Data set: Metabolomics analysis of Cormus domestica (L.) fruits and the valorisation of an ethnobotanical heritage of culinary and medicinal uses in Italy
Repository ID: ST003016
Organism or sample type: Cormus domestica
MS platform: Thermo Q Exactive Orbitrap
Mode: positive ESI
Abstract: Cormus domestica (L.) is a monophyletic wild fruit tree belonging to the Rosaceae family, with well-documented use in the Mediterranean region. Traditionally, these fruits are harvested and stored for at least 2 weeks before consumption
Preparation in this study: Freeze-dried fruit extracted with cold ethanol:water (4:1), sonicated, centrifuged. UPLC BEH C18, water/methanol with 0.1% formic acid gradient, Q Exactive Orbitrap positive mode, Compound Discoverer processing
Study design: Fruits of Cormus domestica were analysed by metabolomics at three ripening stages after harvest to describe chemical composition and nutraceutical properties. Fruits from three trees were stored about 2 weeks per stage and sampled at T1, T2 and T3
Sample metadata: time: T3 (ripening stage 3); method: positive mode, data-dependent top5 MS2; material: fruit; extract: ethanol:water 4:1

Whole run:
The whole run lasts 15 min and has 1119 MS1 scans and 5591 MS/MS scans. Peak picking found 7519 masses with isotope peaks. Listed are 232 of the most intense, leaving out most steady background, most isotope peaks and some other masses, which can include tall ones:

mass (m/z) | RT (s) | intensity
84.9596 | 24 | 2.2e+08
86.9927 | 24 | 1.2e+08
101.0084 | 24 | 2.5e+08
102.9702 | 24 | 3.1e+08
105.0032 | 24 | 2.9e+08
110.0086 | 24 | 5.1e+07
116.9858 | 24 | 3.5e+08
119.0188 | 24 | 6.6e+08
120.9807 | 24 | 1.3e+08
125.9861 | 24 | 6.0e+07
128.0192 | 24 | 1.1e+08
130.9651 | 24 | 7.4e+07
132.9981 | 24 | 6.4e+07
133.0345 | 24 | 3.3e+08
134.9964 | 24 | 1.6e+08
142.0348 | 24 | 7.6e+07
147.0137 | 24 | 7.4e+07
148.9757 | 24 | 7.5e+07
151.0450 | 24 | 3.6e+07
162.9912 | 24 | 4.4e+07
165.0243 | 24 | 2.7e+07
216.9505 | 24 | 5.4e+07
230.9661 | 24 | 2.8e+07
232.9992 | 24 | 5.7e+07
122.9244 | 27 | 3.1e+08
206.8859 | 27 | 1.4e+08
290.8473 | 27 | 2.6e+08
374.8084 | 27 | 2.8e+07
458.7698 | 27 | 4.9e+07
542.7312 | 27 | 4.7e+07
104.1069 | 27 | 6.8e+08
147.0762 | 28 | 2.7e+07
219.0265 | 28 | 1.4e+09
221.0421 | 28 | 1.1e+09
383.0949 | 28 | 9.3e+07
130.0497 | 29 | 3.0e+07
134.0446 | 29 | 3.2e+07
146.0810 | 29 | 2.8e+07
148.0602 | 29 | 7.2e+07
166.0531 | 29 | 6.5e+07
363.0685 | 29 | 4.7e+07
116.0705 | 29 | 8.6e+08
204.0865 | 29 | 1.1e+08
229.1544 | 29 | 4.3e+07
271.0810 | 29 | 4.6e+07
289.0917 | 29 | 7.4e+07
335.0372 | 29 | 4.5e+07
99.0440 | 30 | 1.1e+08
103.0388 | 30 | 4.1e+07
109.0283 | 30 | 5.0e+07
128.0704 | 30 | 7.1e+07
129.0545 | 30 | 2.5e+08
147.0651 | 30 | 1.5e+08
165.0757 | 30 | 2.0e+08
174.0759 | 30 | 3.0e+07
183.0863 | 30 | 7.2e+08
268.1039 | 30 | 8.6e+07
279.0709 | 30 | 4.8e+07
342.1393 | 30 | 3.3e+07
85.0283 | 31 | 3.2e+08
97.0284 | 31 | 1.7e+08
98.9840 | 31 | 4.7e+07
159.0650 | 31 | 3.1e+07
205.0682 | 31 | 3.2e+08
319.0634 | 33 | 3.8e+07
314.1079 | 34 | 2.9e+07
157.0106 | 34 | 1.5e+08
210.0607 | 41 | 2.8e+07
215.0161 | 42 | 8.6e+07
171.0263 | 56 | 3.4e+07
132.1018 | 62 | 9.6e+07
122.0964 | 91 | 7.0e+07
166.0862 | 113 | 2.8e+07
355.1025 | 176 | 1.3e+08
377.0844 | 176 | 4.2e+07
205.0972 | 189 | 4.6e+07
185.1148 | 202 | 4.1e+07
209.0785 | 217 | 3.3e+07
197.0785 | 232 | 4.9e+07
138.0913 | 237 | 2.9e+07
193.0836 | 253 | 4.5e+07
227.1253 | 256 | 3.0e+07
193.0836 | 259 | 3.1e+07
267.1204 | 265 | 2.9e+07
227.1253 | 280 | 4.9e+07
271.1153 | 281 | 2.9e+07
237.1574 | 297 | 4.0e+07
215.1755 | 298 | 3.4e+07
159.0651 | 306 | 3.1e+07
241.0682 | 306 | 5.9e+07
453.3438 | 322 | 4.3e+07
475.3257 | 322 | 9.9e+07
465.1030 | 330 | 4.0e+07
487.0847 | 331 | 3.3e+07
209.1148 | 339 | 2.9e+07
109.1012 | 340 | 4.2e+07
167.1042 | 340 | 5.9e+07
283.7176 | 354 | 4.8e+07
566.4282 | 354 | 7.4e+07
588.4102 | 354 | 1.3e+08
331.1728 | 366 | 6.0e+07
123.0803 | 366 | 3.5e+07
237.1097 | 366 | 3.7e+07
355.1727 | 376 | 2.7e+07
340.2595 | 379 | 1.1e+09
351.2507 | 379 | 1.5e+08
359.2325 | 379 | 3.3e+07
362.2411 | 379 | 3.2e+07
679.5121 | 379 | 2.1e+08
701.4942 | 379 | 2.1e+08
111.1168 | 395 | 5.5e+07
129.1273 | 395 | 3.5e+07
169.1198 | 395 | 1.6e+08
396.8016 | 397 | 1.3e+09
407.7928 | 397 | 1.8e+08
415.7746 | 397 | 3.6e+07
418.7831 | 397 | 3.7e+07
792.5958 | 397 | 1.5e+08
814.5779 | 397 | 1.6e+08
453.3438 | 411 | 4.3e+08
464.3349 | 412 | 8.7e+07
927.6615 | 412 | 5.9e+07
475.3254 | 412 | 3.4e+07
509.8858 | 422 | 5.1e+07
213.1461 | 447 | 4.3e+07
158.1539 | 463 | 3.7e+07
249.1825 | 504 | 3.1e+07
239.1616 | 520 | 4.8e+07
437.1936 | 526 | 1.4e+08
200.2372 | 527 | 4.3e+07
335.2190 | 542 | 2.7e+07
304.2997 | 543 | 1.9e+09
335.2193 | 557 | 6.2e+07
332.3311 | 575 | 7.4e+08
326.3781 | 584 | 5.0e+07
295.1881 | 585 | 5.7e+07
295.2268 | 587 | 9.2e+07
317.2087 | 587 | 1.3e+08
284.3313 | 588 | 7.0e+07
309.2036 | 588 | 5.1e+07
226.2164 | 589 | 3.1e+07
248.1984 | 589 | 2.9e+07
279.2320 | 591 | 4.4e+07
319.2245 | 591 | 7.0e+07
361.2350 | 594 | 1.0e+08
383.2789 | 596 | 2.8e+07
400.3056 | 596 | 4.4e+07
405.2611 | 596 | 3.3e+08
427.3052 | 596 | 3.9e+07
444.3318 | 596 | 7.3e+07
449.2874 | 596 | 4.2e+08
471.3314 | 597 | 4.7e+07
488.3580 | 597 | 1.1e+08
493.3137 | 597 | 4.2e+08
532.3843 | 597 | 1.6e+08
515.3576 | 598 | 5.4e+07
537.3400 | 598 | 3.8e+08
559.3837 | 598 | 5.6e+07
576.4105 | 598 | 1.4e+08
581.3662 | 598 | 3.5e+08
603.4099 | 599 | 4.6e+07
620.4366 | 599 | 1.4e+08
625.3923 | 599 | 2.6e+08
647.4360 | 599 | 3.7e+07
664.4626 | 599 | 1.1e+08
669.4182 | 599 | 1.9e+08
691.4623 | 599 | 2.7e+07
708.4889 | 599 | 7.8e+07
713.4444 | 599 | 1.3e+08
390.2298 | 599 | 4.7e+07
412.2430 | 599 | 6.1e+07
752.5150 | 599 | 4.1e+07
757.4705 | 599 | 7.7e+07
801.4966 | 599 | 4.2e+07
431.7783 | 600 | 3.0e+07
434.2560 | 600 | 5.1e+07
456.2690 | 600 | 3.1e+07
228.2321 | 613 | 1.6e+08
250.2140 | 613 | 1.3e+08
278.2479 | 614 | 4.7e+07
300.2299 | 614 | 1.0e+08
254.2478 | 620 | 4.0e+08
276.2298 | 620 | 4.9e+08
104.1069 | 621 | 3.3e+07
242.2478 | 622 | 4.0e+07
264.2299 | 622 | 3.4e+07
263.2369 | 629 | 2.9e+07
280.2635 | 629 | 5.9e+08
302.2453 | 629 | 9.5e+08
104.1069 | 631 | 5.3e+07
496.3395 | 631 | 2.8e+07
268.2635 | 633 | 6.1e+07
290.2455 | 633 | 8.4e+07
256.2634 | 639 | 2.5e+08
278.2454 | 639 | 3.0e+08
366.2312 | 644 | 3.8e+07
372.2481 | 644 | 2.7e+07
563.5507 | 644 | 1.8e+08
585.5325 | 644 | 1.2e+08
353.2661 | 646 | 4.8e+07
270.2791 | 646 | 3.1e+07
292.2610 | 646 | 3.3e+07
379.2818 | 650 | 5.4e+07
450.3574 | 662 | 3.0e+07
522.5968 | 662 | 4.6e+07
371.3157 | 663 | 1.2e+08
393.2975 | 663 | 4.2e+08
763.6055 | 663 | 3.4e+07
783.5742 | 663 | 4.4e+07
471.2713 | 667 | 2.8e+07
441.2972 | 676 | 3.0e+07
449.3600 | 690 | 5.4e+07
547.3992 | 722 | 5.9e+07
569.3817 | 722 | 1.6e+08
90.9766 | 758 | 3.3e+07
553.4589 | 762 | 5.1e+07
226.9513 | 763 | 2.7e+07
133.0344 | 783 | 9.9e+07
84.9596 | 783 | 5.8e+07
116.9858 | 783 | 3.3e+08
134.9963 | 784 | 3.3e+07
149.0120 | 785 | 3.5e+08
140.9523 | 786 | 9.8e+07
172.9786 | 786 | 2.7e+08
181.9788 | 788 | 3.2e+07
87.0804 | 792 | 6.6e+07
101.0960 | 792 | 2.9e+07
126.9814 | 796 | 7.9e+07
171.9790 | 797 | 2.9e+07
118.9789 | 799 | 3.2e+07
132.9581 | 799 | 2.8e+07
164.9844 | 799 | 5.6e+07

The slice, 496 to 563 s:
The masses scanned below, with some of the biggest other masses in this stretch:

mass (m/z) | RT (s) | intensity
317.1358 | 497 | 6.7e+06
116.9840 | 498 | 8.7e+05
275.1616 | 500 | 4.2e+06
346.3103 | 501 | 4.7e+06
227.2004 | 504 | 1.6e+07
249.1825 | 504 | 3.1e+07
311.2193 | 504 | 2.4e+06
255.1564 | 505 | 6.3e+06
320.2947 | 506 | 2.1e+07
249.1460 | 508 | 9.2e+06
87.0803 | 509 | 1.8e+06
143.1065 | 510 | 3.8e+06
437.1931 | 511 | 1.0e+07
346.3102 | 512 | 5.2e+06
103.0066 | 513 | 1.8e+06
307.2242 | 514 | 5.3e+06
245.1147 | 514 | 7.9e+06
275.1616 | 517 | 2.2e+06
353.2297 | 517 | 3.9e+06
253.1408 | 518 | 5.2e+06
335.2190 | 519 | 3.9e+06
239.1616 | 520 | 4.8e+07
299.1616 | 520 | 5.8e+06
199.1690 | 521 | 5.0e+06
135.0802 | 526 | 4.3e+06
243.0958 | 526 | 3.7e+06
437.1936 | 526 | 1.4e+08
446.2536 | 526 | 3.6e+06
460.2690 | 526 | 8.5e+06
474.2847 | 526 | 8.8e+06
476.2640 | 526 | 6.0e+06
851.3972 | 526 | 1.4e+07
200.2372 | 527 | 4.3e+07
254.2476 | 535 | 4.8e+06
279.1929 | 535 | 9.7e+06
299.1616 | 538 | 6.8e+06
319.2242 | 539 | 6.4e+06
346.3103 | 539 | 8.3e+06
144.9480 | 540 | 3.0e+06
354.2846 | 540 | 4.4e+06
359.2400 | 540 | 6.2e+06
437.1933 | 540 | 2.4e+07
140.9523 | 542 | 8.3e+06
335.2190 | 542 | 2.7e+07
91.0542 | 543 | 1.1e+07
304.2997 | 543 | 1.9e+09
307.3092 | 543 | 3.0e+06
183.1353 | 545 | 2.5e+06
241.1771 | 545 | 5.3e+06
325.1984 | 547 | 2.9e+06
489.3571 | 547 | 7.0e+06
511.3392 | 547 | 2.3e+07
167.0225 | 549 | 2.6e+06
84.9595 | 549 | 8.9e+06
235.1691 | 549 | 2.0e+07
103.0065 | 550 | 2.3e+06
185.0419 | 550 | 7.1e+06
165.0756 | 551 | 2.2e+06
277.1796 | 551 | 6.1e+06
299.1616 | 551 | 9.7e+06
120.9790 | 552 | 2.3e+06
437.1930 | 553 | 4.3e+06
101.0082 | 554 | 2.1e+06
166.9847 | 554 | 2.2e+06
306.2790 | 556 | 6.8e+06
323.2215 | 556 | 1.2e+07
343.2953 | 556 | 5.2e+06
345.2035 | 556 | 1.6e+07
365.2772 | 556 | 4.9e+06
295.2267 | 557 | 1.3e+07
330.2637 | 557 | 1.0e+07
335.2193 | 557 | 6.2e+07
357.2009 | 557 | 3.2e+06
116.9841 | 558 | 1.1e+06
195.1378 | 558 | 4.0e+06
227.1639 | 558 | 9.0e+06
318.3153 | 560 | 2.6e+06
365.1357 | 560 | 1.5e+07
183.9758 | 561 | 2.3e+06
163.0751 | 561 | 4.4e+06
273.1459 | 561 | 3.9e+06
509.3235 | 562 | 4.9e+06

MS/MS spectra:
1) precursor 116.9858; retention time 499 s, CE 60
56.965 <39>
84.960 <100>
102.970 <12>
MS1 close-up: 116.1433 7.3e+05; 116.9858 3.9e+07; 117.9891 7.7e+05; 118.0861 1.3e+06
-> Likely inorganic or metal-containing ion. (p = 0.80)

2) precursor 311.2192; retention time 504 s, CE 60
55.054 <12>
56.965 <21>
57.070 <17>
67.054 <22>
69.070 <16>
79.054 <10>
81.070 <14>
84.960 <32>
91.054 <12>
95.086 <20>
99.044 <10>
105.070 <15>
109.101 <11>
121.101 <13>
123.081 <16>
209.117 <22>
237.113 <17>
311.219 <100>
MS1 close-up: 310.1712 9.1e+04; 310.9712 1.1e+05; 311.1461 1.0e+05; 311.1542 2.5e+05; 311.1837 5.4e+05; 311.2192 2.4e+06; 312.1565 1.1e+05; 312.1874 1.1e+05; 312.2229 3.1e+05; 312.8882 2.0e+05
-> Small ions: 109.101 C8H13+, 105.070 C8H9+, 99.044 C5H7O2+, 95.086 C7H11+, 91.054 C7H7+, 81.070 C6H9+, 79.054 C6H7+, 69.070 C5H9+, 67.054 C5H7+, 57.070 C4H9+, 55.054 C4H7+. Commonly read as 91.054 (benzyl or tropylium), though other structures fit.

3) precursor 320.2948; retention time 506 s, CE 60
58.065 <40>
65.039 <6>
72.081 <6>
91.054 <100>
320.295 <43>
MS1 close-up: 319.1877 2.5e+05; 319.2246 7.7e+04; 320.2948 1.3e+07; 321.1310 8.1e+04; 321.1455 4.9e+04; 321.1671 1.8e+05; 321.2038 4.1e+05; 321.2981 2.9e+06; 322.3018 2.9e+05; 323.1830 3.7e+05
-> Ion C21H38NO+, likely [M]+ of C21H38NO; structure open. (p = 0.96). Likely class: Benzene and substituted derivatives.
Assigned peaks:
58.065 C3H8N+
65.039 C5H5+
72.081 C4H10N+
91.054 C7H7+
320.295 C21H38NO+ (precursor)

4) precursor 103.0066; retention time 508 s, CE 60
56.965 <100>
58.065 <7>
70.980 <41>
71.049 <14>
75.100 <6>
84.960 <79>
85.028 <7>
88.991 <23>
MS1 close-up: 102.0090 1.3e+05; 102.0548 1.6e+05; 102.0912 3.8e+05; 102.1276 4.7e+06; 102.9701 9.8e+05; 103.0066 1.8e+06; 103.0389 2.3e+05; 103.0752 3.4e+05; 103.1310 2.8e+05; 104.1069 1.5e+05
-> Likely inorganic or metal-containing ion. (p = 0.80) The spectrum may be mixed.

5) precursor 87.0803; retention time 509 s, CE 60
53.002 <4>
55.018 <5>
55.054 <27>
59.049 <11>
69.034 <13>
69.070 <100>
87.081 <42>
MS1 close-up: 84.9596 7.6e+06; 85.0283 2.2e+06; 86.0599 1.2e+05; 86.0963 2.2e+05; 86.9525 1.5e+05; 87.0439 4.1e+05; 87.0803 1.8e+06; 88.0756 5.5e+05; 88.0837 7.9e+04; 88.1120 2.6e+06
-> Ion C5H11O+, likely [M+H]+ of C5H10O; structure open. A better scan would help confirm this. (p = 0.93).
Assigned peaks:
55.054 C4H7+
59.049 C3H7O+
69.070 C5H9+
87.081 C5H11O+ (precursor)
Chance of each structure for C5H10O [M+H]+:
Pentanal, CCCCC=O 0.33
Isovaleraldehyde, CC(C)CC=O 0.07
2-methylbutanal, CCC(C)C=O 0.06
2-methyl-3-buten-2-ol, C=CC(C)(C)O 0.04
none of these 0.50

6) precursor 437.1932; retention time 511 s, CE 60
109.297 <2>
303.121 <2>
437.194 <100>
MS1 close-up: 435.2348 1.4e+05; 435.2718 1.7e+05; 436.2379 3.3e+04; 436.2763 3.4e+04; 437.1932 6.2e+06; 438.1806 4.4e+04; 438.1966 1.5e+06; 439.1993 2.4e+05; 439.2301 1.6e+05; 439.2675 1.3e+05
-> Ion formula probably C24H30NaO6+. A better scan would help confirm this. (p = 0.78).
Assigned peaks:
303.121 C15H20NaO5+
437.194 C24H30NaO6+ (precursor)
Chance of each structure for C24H30O6 [M+Na]+:
CCc1ccc(C2OC3COC(c4ccc(CC)cc4)OC3C(C(O)CO)O2)cc1 0.07
Dimethyldibenzylidene sorbitol, Cc1ccc(C2OC3COC(c4ccc(C)c(C)c4)OC3C(C(O)CO)O2)cc1C 0.04
none of these 0.89

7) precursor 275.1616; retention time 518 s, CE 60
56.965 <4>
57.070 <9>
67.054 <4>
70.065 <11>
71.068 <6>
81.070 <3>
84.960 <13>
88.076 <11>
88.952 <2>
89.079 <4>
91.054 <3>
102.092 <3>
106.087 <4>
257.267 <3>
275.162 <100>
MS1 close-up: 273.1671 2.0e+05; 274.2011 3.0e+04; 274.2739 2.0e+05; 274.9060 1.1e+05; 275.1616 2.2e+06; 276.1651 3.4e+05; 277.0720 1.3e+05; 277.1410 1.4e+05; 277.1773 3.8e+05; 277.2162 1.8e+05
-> Small ions: 106.087 C4H12NO2+, 102.092 C5H12NO+, 91.054 C7H7+, 88.076 C4H10NO+, 81.070 C6H9+, 70.065 C4H8N+, 67.054 C5H7+, 57.070 C4H9+. Commonly read as 91.054 (benzyl or tropylium), 70.065 (proline immonium), though other structures fit.

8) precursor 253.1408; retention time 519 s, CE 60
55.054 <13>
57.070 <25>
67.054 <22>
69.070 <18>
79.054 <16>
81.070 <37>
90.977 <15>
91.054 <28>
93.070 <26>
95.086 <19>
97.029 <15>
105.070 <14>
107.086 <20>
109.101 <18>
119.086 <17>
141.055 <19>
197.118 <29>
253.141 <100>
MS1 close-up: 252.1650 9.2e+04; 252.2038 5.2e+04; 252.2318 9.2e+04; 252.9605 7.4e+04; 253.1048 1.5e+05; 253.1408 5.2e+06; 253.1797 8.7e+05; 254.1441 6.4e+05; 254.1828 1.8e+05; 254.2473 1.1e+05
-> Ion C12H22NaO4+, likely [M+Na]+ of C12H22O4; structure open. (p = 0.75).
Assigned peaks:
55.054 C4H7+
57.070 C4H9+
67.054 C5H7+
69.070 C5H9+
79.054 C6H7+
81.070 C6H9+
91.054 C7H7+
93.070 C7H9+
95.086 C7H11+
97.029 C5H5O2+
105.070 C8H9+
107.086 C8H11+
109.101 C8H13+
119.086 C9H11+
141.055 C7H9O3+
197.118 C11H17O3+
253.141 C12H22NaO4+ (precursor)

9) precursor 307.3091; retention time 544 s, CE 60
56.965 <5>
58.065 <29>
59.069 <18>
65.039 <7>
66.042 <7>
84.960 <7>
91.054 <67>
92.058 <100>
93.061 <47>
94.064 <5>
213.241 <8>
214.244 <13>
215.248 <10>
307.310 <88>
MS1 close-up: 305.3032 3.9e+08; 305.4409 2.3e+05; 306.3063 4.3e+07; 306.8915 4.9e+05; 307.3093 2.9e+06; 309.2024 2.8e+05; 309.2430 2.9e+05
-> Small ions: 91.054 C7H7+, 65.039 C5H5+, 58.065 C3H8N+. Commonly read as 91.054 (benzyl or tropylium), though other structures fit.

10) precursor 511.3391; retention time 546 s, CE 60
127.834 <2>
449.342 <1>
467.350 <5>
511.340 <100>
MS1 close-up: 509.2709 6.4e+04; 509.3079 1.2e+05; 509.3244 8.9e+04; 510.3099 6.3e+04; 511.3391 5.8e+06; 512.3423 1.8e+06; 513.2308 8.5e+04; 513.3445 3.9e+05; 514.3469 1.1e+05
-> [M+Na]+ of C30H48O5; a weak lead is euscaphic acid, CC1CCC2(C(=O)O)CCC3(C)C(=CCC4C5(C)CC(O)C(O)C(C)(C)C5CCC43C)C2C1(C)O or something close to it. (p = 0.52).
Assigned peaks:
467.350 C29H48NaO3+
511.340 C30H48NaO5+ (precursor)
Chance of each structure for C30H48O5 [M+Na]+:
euscaphic acid, CC1CCC2(C(=O)O)CCC3(C)C(=CCC4C5(C)CC(O)C(O)C(C)(C)C5CCC43C)C2C1(C)O 0.32
Asiatic Acid, CC1CCC2(C(=O)O)CCC3(C)C(=CCC4C5(C)CC(O)C(O)C(C)(CO)C5CCC43C)C2C1C 0.10
uncaric acid, CC1CCC2(C(=O)O)CCC3(C)C(=CCC4C5(C)CCC(O)C(C)(C)C5C(O)CC43C)C2C1(C)O 0.04
arjunic acid, CC1(C)CCC2(C(=O)O)CCC3(C)C(=CCC4C5(C)CC(O)C(O)C(C)(C)C5CCC43C)C2C1O 0.03
none of these 0.51

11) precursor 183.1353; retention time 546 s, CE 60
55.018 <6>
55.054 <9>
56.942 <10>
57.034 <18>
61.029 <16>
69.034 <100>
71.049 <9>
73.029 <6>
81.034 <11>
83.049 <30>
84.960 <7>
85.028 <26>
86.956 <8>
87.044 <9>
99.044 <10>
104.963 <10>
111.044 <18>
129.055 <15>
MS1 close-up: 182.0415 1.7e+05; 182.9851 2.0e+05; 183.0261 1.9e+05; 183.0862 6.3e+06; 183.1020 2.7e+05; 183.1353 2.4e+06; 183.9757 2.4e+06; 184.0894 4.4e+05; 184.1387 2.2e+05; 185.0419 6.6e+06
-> Small ions: 61.029 C2H5O2+. The spectrum may be mixed.

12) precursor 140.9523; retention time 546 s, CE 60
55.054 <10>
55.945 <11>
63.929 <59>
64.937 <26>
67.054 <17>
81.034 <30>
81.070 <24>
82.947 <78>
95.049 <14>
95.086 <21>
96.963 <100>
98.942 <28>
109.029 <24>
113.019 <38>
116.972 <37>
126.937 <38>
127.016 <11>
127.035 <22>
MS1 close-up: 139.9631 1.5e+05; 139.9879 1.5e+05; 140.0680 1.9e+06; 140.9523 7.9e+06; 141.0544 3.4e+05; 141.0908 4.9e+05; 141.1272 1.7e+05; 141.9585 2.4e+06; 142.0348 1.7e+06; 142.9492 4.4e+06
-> Likely inorganic or metal-containing ion. (p = 0.80)

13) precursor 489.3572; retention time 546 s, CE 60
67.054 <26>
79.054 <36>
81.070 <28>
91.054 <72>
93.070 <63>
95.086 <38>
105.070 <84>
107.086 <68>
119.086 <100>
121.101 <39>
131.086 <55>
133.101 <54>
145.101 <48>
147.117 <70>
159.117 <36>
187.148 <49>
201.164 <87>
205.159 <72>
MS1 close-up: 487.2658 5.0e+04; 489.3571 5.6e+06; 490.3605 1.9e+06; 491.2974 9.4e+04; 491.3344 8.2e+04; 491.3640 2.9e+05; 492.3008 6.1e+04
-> Elutes with scan 10, and the two masses fit one molecule, C30H48O5, as [M+Na]+ there and [M+H]+ here. The ion is then C30H49O5+.
Assigned peaks:
67.054 C5H7+
79.054 C6H7+
81.070 C6H9+
91.054 C7H7+
93.070 C7H9+
95.086 C7H11+
105.070 C8H9+
107.086 C8H11+
119.086 C9H11+
121.101 C9H13+
131.086 C10H11+
133.101 C10H13+
145.101 C11H13+
147.117 C11H15+
159.117 C12H15+
187.148 C14H19+
201.164 C15H21+
205.159 C14H21O+
Chance of each structure for C30H48O5 [M+H]+:
euscaphic acid, CC1CCC2(C(=O)O)CCC3(C)C(=CCC4C5(C)CC(O)C(O)C(C)(C)C5CCC43C)C2C1(C)O 0.11
Asiatic Acid, CC1CCC2(C(=O)O)CCC3(C)C(=CCC4C5(C)CC(O)C(O)C(C)(CO)C5CCC43C)C2C1C 0.09
CC1CC(C(=O)O)C2CCC3(C)C(=CCC4C5(C)CC(O)C(O)C(C)(CO)C5CCC43C)C2C1C 0.05
CC1CCC2(C(=O)O)CCC3(C)C(=CCC4C5(C)CCC(O)(O)C(C)(CO)C5CCC43C)C2C1C 0.03
arjunic acid, CC1(C)CCC2(C(=O)O)CCC3(C)C(=CCC4C5(C)CC(O)C(O)C(C)(C)C5CCC43C)C2C1O 0.03
none of these 0.69

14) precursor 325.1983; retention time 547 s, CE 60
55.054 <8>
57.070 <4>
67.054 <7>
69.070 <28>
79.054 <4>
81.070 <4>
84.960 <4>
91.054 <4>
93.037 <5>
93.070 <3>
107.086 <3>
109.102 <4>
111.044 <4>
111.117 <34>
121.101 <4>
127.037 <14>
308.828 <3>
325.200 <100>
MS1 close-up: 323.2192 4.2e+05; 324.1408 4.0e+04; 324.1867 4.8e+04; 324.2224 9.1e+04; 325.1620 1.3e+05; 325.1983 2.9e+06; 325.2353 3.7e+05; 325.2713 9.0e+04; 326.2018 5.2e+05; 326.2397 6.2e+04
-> Ion C16H30NaO5+, likely [M+Na]+ of C16H30O5; structure open. (p = 0.86).
Assigned peaks:
55.054 C4H7+
57.070 C4H9+
67.054 C5H7+
69.070 C5H9+
79.054 C6H7+
81.070 C6H9+
91.054 C7H7+
93.070 C7H9+
107.086 C8H11+
109.102 C8H13+
111.044 C6H7O2+
111.117 C8H15+
121.101 C9H13+
127.037 C4H8NaO3+
325.200 C16H30NaO5+ (precursor)

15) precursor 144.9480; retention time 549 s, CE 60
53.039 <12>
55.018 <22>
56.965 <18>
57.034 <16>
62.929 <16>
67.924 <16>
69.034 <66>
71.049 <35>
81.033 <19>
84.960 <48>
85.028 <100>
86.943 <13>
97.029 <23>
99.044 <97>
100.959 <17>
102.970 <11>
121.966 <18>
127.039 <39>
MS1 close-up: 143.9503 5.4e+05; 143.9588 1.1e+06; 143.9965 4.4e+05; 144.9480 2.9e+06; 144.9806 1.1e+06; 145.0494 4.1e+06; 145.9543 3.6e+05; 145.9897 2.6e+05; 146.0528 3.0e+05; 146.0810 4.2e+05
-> Likely inorganic or metal-containing ion. (p = 0.80) The spectrum may be mixed.

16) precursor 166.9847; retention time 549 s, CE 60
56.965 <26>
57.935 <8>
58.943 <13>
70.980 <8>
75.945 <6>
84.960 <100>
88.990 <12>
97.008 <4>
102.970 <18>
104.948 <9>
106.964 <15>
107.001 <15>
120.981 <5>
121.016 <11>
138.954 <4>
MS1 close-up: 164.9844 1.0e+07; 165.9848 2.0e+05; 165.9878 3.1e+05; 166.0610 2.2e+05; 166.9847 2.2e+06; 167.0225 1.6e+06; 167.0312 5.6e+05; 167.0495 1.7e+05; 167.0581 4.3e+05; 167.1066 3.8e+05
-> Likely inorganic or metal-containing ion. (p = 0.80) The spectrum may be mixed.

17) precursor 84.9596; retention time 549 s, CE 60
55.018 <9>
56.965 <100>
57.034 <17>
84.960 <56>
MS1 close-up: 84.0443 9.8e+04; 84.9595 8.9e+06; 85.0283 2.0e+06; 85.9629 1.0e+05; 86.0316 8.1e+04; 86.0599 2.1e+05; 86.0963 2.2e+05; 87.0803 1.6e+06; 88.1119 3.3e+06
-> Likely inorganic or metal-containing ion. (p = 0.80)

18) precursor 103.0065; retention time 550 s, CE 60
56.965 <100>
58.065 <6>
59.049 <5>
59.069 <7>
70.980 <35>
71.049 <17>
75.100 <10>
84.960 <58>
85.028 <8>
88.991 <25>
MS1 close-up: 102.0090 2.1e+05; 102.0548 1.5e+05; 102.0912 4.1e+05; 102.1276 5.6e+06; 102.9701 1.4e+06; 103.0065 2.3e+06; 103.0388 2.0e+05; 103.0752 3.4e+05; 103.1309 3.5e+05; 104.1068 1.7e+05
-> Likely inorganic or metal-containing ion. (p = 0.80) The spectrum may be mixed.

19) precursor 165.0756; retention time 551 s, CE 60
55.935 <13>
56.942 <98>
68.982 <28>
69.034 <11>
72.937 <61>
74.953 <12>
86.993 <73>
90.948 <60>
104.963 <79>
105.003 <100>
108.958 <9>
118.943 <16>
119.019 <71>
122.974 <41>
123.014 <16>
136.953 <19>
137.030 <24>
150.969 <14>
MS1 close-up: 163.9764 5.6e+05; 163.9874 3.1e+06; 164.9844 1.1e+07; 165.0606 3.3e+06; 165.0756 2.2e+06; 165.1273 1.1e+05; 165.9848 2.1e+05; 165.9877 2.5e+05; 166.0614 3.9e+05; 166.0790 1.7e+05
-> Ion C6H13O5+, likely [M+H]+ of C6H12O5; structure open. Much of the strong signal is not assigned to this ion. The spectrum may be mixed.

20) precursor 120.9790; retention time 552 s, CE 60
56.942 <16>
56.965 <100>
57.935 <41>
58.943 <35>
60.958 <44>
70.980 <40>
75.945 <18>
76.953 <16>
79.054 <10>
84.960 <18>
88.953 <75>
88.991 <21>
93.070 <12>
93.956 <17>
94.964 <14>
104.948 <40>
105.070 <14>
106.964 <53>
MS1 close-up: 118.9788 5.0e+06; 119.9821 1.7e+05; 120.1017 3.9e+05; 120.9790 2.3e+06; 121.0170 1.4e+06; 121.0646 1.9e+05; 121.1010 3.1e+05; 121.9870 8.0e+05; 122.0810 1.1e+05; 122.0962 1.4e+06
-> Likely inorganic or metal-containing ion. (p = 0.80)

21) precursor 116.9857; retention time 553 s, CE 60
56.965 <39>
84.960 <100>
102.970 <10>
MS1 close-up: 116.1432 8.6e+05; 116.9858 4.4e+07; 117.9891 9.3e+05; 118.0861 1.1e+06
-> Likely inorganic or metal-containing ion. (p = 0.80)

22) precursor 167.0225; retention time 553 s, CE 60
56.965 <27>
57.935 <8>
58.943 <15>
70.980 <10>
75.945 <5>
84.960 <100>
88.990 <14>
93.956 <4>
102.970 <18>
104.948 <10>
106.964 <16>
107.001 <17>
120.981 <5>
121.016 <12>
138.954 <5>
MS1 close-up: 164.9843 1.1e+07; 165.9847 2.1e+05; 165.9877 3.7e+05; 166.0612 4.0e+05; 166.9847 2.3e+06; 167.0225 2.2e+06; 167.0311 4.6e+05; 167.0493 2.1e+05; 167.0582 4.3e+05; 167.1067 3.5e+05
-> Likely inorganic or metal-containing ion. (p = 0.80) The spectrum may be mixed.

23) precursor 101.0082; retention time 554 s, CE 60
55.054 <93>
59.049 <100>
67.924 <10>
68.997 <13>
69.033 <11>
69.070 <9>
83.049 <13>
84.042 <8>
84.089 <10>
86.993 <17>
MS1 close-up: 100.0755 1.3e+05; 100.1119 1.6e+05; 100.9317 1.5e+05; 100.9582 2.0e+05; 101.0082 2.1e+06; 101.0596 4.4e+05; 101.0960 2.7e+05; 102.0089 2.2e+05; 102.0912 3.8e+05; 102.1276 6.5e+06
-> No annotation.

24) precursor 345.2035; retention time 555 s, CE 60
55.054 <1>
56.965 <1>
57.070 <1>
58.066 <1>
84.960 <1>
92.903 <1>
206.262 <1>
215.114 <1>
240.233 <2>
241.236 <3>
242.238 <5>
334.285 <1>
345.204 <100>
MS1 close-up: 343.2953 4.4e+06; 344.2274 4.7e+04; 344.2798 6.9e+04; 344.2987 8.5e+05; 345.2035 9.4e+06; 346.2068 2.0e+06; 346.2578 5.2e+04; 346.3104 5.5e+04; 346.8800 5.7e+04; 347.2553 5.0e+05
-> Composition C19H30NaO4+; not identified further. Another ion of the same compound would help confirm this.

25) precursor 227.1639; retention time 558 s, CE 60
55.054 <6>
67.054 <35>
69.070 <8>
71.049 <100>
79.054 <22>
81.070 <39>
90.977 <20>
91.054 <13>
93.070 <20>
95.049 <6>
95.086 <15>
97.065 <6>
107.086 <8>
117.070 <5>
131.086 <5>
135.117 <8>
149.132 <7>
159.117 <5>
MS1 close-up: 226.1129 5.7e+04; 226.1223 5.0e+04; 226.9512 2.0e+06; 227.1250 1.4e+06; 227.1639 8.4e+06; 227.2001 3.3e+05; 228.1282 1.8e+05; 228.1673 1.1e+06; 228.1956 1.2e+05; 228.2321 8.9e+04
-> Tentatively the lipid FA 12:2;O methyl ester (C13H22O3, [M+H]+). (p = 0.58).
Assigned peaks:
55.054 C4H7+
67.054 C5H7+
69.070 C5H9+
71.049 C4H7O+
79.054 C6H7+
81.070 C6H9+
91.054 C7H7+
93.070 C7H9+
95.049 C6H7O+
95.086 C7H11+
97.065 C6H9O+
107.086 C8H11+
117.070 C9H9+
131.086 C10H11+
135.117 C10H15+
149.132 C11H17+
159.117 C12H15+

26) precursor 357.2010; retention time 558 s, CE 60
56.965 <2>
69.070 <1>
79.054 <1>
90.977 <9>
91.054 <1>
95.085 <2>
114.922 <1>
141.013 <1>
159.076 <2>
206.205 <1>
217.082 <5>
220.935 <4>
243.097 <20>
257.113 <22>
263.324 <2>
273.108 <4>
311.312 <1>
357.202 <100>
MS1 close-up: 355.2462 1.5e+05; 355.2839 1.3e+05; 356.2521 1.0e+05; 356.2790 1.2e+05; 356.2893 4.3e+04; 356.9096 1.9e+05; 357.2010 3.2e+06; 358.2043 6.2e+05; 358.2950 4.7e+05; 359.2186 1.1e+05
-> Small ions: 95.085 C7H11+, 91.054 C7H7+, 79.054 C6H7+, 69.070 C5H9+.

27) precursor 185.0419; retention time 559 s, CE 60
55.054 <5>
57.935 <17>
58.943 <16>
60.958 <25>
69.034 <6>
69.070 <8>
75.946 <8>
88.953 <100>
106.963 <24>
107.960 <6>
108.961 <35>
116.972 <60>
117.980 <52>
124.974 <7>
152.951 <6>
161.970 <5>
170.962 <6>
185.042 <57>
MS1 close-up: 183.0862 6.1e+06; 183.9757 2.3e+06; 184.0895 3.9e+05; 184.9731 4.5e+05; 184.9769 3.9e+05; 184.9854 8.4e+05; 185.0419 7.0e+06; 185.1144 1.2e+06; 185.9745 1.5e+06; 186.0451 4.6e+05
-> Likely inorganic or metal-containing ion. Possibly formed in the source. (p = 0.80)

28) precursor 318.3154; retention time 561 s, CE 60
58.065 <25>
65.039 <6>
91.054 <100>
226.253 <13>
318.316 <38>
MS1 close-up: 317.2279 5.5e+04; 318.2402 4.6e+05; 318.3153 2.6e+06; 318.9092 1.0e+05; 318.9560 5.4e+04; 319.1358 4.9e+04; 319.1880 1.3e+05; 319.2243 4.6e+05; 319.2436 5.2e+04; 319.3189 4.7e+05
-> [M]+ of C22H40N; probably Benzalkonium, CCCCCCCCCCCCC[N+](C)(C)Cc1ccccc1 or a near isomer. (p = 0.79).
Assigned peaks:
58.065 C3H8N+
65.039 C5H5+
91.054 C7H7+
226.253 C15H32N+
318.316 C22H40N+ (precursor)

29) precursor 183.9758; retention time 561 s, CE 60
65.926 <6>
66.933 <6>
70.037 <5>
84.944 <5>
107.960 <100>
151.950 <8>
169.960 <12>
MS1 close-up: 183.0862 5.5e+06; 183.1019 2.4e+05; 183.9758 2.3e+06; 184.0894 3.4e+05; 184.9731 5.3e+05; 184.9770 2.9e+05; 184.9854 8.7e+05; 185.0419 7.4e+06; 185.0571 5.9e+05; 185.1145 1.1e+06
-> Likely inorganic or metal-containing ion. (p = 0.80)

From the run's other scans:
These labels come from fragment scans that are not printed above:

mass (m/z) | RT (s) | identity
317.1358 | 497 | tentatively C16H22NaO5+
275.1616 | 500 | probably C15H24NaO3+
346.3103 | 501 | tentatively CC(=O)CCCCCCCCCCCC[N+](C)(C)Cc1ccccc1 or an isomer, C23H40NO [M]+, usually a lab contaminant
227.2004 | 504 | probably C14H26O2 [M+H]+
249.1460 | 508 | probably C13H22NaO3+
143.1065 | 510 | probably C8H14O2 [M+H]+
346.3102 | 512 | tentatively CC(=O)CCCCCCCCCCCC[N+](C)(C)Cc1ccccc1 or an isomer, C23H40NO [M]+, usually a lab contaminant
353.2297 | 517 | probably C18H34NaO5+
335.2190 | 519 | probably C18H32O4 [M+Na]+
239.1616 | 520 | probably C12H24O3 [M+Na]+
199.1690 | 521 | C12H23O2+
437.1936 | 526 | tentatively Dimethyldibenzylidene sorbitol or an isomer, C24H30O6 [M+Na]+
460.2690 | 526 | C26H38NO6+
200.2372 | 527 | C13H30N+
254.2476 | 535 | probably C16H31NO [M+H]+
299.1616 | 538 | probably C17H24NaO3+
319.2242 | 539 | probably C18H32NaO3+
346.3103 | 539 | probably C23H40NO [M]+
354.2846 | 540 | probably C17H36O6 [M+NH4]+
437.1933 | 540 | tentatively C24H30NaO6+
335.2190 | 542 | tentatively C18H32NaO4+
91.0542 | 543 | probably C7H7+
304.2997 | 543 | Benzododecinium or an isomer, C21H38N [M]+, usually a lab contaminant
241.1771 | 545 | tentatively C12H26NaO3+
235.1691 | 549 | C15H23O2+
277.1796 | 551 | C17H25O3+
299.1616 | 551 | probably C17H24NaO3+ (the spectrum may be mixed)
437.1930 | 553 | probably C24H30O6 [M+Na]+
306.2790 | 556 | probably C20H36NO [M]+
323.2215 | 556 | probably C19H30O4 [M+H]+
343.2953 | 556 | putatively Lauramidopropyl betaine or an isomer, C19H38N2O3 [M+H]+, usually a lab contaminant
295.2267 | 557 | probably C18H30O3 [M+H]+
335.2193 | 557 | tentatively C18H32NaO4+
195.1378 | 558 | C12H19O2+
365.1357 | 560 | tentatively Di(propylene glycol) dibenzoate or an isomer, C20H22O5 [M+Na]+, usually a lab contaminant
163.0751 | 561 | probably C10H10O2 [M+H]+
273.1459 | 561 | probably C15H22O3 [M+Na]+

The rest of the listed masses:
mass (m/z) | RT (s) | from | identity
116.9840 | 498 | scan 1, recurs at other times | probably an inorganic or metal-containing ion (perhaps background, or a peak's tail)
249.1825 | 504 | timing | probably [M+Na]+ of the molecule that gives 227.2004 (C14H26O2)
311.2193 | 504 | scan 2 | unknown
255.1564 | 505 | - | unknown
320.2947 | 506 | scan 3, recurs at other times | probably C21H38NO [M]+ (perhaps background, or a peak's tail)
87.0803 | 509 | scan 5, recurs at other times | probably C5H10O [M+H]+ (perhaps background, or a peak's tail)
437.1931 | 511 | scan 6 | tentatively C24H30NaO6+
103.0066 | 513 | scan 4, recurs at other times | probably an inorganic or metal-containing ion (perhaps background, or a peak's tail)
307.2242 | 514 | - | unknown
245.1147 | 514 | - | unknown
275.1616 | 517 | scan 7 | unknown
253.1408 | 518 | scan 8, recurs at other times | probably C12H22O4 [M+Na]+ (perhaps background, or a peak's tail)
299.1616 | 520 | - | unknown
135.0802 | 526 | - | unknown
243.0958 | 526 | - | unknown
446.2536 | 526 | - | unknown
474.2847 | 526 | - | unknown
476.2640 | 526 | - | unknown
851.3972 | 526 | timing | probably [2M+Na]+ of the molecule that gives 437.1936 (tentatively Dimethyldibenzylidene sorbitol or an isomer)
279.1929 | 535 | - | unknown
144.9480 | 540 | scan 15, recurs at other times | probably an inorganic or metal-containing ion (perhaps background, or a peak's tail)
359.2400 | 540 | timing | probably [M+Na]+ of the molecule that gives 354.2846 (C17H36O6)
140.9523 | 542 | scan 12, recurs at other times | probably an inorganic or metal-containing ion (perhaps background, or a peak's tail)
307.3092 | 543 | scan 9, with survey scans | probably an isotope peak of 304.2997
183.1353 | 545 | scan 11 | unknown
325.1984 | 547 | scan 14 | probably C16H30O5 [M+Na]+
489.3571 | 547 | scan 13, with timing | probably [M+H]+ of the molecule that gives 511.3392 (tentatively euscaphic acid or an isomer)
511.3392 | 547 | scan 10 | tentatively euscaphic acid or an isomer, C30H48O5 [M+Na]+
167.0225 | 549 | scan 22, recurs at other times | probably an inorganic or metal-containing ion (perhaps background, or a peak's tail)
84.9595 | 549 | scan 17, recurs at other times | probably an inorganic or metal-containing ion (perhaps background, or a peak's tail)
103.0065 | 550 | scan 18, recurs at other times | probably an inorganic or metal-containing ion (perhaps background, or a peak's tail)
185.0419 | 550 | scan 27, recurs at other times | probably an inorganic or metal-containing ion (perhaps background, or a peak's tail)
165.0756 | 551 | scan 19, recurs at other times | probably C6H12O5 [M+H]+ (the spectrum may be mixed) (perhaps background, or a peak's tail)
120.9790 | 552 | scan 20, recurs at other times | probably an inorganic or metal-containing ion (perhaps background, or a peak's tail)
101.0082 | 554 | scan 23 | unknown
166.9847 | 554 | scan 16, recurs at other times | probably an inorganic or metal-containing ion (perhaps background, or a peak's tail)
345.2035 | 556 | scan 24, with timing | probably [M+Na]+ of the molecule that gives 323.2215 (C19H30O4)
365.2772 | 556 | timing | probably [M+Na]+ of the molecule that gives 343.2953 (putatively Lauramidopropyl betaine or an isomer), usually a lab contaminant
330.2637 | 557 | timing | probably [M+NH4]+ of the molecule that gives 335.2193 (tentatively C18H32O4)
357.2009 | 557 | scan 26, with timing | probably [M+2Na-H]+ of the molecule that gives 335.2193 (tentatively C18H32O4)
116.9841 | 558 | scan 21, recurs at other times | probably an inorganic or metal-containing ion (perhaps background, or a peak's tail)
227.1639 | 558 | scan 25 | tentatively FA 12:2;O methyl ester, C13H22O3 [M+H]+
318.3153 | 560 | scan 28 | likely Benzalkonium or an isomer, C22H40N [M]+, usually a lab contaminant
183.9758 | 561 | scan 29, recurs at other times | probably an inorganic or metal-containing ion (perhaps background, or a peak's tail)
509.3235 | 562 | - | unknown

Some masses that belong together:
- At 504 s, 2 masses probably come from one molecule, C14H26O2: 227.2004 [M+H]+ and 249.1825 [M+Na]+.
- At 526 s, 2 masses probably come from one molecule, tentatively Dimethyldibenzylidene sorbitol or an isomer (C24H30O6): 437.1936 [M+Na]+ and 851.3972 [2M+Na]+.
- At 540 s, 2 masses probably come from one molecule, C17H36O6: 354.2846 [M+NH4]+ and 359.2400 [M+Na]+.
- At 547 s, 2 masses probably come from one molecule, tentatively euscaphic acid or an isomer (C30H48O5): 511.3392 [M+Na]+ and 489.3571 [M+H]+.
- At 556 s, 2 masses probably come from one molecule, putatively Lauramidopropyl betaine or an isomer (C19H38N2O3), usually a lab contaminant: 343.2953 [M+H]+ and 365.2772 [M+Na]+.
- At 556 s, 2 masses probably come from one molecule, C19H30O4: 323.2215 [M+H]+ and 345.2035 [M+Na]+.
- At 557 s, 3 masses probably come from one molecule, C18H32O4: 335.2193 [M+Na]+, 330.2637 [M+NH4]+ and 357.2009 [M+2Na-H]+.